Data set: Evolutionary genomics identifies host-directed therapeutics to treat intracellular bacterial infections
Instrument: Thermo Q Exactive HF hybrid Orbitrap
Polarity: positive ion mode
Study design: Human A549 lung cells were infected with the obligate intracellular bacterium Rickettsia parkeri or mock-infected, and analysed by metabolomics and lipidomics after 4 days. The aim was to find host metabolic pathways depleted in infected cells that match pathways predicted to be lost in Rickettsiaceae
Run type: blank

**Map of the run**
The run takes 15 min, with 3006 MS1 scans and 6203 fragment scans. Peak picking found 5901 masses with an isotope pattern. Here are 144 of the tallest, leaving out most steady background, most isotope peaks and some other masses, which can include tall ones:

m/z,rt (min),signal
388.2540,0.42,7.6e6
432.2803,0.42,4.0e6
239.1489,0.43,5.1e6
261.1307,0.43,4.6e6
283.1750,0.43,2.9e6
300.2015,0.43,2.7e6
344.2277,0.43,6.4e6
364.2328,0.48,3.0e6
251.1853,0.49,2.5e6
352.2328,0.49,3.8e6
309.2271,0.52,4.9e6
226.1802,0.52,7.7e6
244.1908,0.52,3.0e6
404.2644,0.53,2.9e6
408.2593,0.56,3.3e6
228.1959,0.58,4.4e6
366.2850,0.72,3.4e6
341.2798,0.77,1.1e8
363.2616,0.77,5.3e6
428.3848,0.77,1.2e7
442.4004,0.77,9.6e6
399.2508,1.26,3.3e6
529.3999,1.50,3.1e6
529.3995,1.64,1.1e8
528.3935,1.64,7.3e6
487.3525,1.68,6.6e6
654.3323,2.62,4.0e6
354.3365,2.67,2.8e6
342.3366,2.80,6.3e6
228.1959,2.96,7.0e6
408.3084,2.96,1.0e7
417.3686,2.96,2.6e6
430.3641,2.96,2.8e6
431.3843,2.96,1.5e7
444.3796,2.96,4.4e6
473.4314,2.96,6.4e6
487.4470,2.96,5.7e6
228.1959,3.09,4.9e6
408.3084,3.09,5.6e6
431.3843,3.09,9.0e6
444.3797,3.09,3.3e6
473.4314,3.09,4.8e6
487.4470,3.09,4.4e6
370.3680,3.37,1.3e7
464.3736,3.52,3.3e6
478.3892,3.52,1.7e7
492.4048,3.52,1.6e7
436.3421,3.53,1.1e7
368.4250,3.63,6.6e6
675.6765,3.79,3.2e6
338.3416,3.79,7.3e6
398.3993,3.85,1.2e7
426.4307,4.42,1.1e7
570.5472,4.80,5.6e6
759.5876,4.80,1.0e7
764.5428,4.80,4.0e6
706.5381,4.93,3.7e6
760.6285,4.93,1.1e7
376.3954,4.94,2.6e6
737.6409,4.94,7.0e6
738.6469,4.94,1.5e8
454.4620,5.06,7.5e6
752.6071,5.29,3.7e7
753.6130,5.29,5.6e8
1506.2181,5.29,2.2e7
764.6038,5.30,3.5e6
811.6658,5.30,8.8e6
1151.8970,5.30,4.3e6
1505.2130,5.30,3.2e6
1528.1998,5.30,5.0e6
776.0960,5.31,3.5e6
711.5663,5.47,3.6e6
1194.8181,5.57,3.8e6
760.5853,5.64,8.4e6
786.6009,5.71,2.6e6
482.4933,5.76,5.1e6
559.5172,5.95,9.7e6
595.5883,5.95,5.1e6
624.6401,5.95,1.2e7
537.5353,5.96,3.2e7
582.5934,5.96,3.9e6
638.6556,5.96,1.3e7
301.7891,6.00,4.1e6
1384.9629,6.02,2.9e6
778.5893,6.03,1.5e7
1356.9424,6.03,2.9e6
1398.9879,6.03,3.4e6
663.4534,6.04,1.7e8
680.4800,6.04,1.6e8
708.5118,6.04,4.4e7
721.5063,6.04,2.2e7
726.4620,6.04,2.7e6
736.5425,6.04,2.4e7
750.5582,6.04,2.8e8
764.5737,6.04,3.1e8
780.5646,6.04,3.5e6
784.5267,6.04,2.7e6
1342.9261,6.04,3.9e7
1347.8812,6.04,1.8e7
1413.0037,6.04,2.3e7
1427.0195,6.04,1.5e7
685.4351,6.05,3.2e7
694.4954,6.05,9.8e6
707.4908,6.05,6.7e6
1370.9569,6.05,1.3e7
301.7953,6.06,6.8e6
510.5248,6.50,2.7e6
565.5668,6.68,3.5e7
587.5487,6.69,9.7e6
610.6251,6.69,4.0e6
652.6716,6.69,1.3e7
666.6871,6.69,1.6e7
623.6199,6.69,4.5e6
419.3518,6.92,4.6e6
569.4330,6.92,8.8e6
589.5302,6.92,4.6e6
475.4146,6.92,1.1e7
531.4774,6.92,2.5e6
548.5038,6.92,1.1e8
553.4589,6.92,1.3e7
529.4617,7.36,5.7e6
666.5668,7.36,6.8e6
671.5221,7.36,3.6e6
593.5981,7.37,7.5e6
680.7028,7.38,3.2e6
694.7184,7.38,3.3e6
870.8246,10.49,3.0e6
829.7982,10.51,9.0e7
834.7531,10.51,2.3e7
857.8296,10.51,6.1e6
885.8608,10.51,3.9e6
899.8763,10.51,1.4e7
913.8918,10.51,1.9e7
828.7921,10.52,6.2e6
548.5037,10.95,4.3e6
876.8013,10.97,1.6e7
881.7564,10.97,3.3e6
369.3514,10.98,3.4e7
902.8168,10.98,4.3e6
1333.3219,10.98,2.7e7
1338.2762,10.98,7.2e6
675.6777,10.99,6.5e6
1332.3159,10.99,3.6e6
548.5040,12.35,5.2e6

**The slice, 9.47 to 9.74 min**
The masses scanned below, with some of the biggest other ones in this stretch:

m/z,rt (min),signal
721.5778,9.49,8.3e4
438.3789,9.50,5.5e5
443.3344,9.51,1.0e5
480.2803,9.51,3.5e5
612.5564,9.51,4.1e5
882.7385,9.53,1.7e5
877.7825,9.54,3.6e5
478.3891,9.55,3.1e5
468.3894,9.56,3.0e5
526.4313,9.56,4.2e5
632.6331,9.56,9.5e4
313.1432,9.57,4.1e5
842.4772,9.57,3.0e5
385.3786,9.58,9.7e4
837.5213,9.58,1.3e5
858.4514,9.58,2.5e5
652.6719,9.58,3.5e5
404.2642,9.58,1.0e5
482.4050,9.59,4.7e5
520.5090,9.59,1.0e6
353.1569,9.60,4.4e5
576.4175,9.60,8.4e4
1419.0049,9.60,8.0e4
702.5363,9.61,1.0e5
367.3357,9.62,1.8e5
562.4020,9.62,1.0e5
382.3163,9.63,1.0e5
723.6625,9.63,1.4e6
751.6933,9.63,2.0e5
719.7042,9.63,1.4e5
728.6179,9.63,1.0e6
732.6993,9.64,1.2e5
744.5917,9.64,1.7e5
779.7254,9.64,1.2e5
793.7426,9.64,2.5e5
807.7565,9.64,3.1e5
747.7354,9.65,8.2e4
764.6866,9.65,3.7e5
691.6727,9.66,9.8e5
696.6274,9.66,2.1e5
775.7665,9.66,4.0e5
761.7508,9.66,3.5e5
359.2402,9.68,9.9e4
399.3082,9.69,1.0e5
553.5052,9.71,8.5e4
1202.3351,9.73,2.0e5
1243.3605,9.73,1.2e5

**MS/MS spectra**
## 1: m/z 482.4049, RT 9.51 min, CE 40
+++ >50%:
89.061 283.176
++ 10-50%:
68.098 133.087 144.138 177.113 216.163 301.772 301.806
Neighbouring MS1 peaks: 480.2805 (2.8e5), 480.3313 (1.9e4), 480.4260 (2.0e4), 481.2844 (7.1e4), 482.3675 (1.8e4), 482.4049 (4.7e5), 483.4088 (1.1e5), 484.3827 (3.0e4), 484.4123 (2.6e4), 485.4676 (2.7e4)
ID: Ion formula probably C25H56NO7+. The call may need more than this one scan. Confidence 0.82.
Possible structures for C25H52O7 [M+NH4]+ (probability):
- CCCCCCCCCCCCCOCCOCCOCCOCCOCCOCCO, p=0.18
- CCCCCCCCCCCC(C)OCCOCCOCCOCCOCCOCCO (in silico), p=0.04
- not listed, p=0.78

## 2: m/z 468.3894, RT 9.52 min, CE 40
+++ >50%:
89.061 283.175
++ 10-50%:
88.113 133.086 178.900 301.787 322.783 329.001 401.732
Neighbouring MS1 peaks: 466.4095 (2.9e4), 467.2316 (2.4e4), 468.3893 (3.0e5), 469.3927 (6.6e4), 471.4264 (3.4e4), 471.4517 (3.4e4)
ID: Ion formula probably C24H54NO7+. A better scan would help confirm this.

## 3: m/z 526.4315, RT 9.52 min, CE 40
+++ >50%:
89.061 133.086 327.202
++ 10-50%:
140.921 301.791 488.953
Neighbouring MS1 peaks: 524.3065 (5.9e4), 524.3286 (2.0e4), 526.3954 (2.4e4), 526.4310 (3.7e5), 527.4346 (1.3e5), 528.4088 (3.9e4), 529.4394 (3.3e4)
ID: Likely formula C27H56O8 ([M+NH4]+, ion C27H60NO8+). Confidence 0.92. Likely class: Organooxygen compounds. A better scan would help confirm this.
Possible structures for C27H56O8 [M+NH4]+ (probability):
- CCCCCCCCCCCCCOCCOCCOCCOCCOCCOCCOCCO, p=0.17
- CCCCCCCCCCCC(C)OCCOCCOCCOCCOCCOCCOCCO (in silico), p=0.09
- not listed, p=0.74

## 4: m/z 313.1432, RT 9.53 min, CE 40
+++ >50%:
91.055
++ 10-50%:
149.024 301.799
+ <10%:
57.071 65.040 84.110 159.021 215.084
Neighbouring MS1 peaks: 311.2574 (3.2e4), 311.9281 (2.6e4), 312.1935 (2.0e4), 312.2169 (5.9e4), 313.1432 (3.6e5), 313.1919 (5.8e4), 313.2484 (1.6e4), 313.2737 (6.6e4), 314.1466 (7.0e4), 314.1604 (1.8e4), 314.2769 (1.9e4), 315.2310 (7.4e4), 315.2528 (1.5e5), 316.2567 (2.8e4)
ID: [M+H]+ of C19H20O4; probably Benzyl butyl phthalate, CCCCOC(=O)c1ccccc1C(=O)OCc1ccccc1 or a near isomer. Confidence 0.81. Likely class: Benzene and substituted derivatives.
Assigned peaks:
- m/z 65.040 C5H5+
- m/z 91.055 C7H7+
- m/z 149.024 C8H5O3+

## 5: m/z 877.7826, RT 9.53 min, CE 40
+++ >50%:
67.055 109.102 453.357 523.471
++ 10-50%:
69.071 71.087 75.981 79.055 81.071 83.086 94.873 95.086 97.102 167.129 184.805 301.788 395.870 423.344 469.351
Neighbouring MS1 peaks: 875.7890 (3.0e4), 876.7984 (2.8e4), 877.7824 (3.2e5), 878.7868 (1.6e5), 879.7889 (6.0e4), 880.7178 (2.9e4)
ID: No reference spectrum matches. No confident formula. Small ions: 109.102 C8H13+, 97.102 C7H13+, 95.086 C7H11+, 83.086 C6H11+, 81.071 C6H9+, 69.071 C5H9+, 67.055 C5H7+.

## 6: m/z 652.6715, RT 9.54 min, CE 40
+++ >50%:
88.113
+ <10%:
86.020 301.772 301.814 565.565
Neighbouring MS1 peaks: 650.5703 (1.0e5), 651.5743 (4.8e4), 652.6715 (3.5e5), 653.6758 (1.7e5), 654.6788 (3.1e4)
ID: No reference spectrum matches. Candidate ion formulas, none certain: C41H86N3O2+ 0.25. Small ions: 88.113 C5H14N+.

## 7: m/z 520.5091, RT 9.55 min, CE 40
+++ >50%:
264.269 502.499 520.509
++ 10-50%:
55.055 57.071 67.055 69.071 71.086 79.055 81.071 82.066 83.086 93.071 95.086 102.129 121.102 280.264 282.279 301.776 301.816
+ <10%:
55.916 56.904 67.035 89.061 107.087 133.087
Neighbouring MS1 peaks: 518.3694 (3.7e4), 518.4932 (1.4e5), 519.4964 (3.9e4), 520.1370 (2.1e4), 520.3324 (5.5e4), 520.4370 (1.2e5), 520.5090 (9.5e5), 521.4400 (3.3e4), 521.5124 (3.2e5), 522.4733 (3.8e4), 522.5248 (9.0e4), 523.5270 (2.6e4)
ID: The ion is C34H66NO2+. Confidence 0.99.
Assigned peaks:
- m/z 55.055 C4H7+
- m/z 57.071 C4H9+
- m/z 67.055 C5H7+
- m/z 69.071 C5H9+
- m/z 71.086 C5H11+
- m/z 79.055 C6H7+
- m/z 81.071 C6H9+
- m/z 82.066 C5H8N+
- m/z 83.086 C6H11+
- m/z 93.071 C7H9+
- m/z 95.086 C7H11+
- m/z 102.129 C6H16N+
- m/z 107.087 C8H11+
- m/z 121.102 C9H13+
- m/z 280.264 C18H34NO+
- m/z 520.509 C34H66NO2+ precursor

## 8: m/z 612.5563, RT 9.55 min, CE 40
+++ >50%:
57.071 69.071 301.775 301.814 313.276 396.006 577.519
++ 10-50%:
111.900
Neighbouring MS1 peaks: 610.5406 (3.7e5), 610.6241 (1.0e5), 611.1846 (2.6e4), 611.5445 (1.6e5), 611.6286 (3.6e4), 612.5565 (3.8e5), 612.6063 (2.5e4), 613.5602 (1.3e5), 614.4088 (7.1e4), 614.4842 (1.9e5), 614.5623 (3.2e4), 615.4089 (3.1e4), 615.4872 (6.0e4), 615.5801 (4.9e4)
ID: The ion is C37H74NO5+. Much of the strong signal is not assigned to this ion.

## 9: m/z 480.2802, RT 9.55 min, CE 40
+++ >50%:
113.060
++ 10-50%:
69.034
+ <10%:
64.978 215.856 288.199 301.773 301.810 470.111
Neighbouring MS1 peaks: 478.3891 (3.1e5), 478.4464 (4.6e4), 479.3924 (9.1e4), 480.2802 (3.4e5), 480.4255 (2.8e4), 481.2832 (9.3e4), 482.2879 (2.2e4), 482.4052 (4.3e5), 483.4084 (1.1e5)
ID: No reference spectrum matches. Candidate ion formulas, none certain: C22H42NO10+ 0.70. Top candidate: [M+NH4]+ of C22H38O10. Assuming C22H42NO10+: peaks explained: 113.060 C6H9O2+, 69.034 C4H5O+.

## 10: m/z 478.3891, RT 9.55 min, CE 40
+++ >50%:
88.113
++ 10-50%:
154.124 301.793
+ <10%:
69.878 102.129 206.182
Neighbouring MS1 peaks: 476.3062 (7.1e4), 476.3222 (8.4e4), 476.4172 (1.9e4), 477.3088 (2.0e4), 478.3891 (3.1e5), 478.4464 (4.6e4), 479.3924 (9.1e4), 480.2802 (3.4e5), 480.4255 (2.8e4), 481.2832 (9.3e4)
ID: Ion formula probably C29H52NO4+. Confidence 0.85. Likely class: Steroids and steroid derivatives.
Assigned peaks:
- m/z 88.113 C5H14N+
- m/z 102.129 C6H16N+
- m/z 154.124 C9H16NO+

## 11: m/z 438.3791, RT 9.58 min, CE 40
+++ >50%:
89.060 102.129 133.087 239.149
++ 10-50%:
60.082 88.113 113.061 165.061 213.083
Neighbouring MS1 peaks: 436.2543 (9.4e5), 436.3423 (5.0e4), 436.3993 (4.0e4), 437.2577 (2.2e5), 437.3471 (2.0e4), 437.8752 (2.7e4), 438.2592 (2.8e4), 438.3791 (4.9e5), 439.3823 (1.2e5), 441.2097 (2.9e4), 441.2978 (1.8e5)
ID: Ion formula probably C23H52NO6+. Confidence 0.75. Likely class: Organooxygen compounds.
Assigned peaks:
- m/z 113.061 C6H9O2+

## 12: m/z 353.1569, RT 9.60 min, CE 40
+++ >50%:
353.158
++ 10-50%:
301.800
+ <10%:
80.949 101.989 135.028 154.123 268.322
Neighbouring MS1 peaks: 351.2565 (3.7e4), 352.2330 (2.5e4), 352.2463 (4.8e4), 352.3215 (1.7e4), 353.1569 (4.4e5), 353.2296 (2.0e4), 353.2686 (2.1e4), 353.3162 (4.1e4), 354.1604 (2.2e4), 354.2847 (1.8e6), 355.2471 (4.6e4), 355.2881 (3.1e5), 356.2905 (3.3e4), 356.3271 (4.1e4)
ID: The ion is C16H26NaO7+. This ion alone may not settle the call.

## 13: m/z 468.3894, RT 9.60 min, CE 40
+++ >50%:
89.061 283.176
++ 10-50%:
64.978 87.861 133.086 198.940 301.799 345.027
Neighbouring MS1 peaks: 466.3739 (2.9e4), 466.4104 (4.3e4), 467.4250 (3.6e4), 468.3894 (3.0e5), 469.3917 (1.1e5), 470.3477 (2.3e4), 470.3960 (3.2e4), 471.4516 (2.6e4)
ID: Likely formula C24H50O7 ([M+NH4]+, ion C24H54NO7+). Confidence 0.74. Likely class: Organooxygen compounds.
Assigned peaks:
- m/z 283.176 C12H27O7+
Possible structures for C24H50O7 [M+NH4]+ (probability):
- Hexaethylene glycol monododecyl ether, CCCCCCCCCCCCOCCOCCOCCOCCOCCOCCO, p=0.14
- CCCCCCCCCCC(C)OCCOCCOCCOCCOCCOCCO (in silico), p=0.10
- CC(C)CC(C)CC(CC(C)C)OCCOCCOCCOCCOCCOCCO, p=0.05
- not listed, p=0.71

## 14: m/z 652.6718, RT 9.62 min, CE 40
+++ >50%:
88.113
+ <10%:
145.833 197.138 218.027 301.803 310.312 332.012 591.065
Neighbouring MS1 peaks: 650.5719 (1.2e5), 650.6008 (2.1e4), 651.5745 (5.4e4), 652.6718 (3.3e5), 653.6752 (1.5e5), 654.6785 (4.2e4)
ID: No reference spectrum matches. Candidate ion formulas, none certain: C41H86N3O2+ 0.22. Small ions: 88.113 C5H14N+.

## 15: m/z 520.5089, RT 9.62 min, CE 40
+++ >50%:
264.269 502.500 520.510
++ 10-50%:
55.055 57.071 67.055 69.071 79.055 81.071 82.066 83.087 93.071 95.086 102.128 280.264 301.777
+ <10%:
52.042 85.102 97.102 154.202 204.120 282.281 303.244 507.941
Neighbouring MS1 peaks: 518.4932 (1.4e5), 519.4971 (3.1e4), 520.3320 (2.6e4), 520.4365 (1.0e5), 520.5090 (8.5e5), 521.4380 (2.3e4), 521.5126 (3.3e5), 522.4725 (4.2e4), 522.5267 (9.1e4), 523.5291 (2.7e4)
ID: The ion is C34H66NO2+. Confidence 0.99.
Assigned peaks:
- m/z 55.055 C4H7+
- m/z 57.071 C4H9+
- m/z 67.055 C5H7+
- m/z 69.071 C5H9+
- m/z 79.055 C6H7+
- m/z 81.071 C6H9+
- m/z 82.066 C5H8N+
- m/z 83.087 C6H11+
- m/z 85.102 C6H13+
- m/z 93.071 C7H9+
- m/z 95.086 C7H11+
- m/z 97.102 C7H13+
- m/z 102.128 C6H16N+
- m/z 282.281 C18H36NO+
- m/z 502.500 C34H64NO+
- m/z 520.510 C34H66NO2+ precursor

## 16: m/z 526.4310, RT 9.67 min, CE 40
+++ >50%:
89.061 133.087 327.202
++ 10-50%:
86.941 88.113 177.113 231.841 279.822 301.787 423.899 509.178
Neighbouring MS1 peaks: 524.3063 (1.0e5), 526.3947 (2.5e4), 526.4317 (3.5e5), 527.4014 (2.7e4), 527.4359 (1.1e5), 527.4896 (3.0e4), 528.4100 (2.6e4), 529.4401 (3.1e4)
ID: Likely formula C27H56O8 ([M+NH4]+, ion C27H60NO8+). Confidence 0.87. Likely class: Organooxygen compounds.
Possible structures for C27H56O8 [M+NH4]+ (probability):
- CCCCCCCCCCCCCOCCOCCOCCOCCOCCOCCOCCO, p=0.26
- CCCCCCCCCCCC(C)OCCOCCOCCOCCOCCOCCOCCO (in silico), p=0.06
- not listed, p=0.68

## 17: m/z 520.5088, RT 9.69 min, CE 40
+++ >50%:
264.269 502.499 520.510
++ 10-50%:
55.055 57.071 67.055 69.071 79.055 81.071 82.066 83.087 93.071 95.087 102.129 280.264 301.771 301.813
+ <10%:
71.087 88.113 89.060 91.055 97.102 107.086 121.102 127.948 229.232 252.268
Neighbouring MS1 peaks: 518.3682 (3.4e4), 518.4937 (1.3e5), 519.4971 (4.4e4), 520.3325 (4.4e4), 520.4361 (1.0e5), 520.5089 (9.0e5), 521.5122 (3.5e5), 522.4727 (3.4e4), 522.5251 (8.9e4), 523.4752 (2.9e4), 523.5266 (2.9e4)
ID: The ion is C34H66NO2+. Confidence 0.99.
Assigned peaks:
- m/z 55.055 C4H7+
- m/z 57.071 C4H9+
- m/z 67.055 C5H7+
- m/z 69.071 C5H9+
- m/z 71.087 C5H11+
- m/z 79.055 C6H7+
- m/z 81.071 C6H9+
- m/z 82.066 C5H8N+
- m/z 83.087 C6H11+
- m/z 88.113 C5H14N+
- m/z 91.055 C7H7+
- m/z 93.071 C7H9+
- m/z 95.087 C7H11+
- m/z 97.102 C7H13+
- m/z 102.129 C6H16N+
- m/z 107.086 C8H11+
- m/z 121.102 C9H13+
- m/z 520.510 C34H66NO2+ precursor

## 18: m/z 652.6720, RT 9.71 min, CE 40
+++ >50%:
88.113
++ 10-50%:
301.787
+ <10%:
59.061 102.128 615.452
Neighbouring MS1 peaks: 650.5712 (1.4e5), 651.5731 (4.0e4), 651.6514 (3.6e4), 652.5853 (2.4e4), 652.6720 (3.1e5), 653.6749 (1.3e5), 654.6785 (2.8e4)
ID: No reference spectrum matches. Candidate ion formulas, none certain: C41H86N3O2+ 0.16. Small ions: 102.128 C6H16N+, 88.113 C5H14N+.

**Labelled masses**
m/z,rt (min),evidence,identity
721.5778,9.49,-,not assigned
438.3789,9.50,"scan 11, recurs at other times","tentatively C23H52NO6+ (perhaps background, or a peak's tail)"
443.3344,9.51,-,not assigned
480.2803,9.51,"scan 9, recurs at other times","not assigned (perhaps background, or a peak's tail)"
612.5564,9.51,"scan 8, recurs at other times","probably C37H74NO5+ (the spectrum may be mixed) (perhaps background, or a peak's tail)"
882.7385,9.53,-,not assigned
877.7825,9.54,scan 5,not assigned
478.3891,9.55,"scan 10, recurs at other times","tentatively C29H52NO4+ (perhaps background, or a peak's tail)"
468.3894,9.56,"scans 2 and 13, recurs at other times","probably C24H50O7 [M+NH4]+ (perhaps background, or a peak's tail)"
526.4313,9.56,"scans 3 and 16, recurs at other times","probably C27H56O8 [M+NH4]+ (perhaps background, or a peak's tail)"
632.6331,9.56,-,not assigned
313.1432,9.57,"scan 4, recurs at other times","likely Benzyl butyl phthalate or an isomer, C19H20O4 [M+H]+, usually a lab contaminant (perhaps background, or a peak's tail)"
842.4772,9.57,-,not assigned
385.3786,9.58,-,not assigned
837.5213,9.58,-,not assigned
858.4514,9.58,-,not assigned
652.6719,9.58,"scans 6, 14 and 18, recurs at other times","not assigned (perhaps background, or a peak's tail)"
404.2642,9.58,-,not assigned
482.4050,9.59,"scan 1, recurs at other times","tentatively C25H56NO7+ (perhaps background, or a peak's tail)"
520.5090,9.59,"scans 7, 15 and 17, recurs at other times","C34H66NO2+ (perhaps background, or a peak's tail)"
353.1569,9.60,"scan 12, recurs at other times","probably C16H26NaO7+ (perhaps background, or a peak's tail)"
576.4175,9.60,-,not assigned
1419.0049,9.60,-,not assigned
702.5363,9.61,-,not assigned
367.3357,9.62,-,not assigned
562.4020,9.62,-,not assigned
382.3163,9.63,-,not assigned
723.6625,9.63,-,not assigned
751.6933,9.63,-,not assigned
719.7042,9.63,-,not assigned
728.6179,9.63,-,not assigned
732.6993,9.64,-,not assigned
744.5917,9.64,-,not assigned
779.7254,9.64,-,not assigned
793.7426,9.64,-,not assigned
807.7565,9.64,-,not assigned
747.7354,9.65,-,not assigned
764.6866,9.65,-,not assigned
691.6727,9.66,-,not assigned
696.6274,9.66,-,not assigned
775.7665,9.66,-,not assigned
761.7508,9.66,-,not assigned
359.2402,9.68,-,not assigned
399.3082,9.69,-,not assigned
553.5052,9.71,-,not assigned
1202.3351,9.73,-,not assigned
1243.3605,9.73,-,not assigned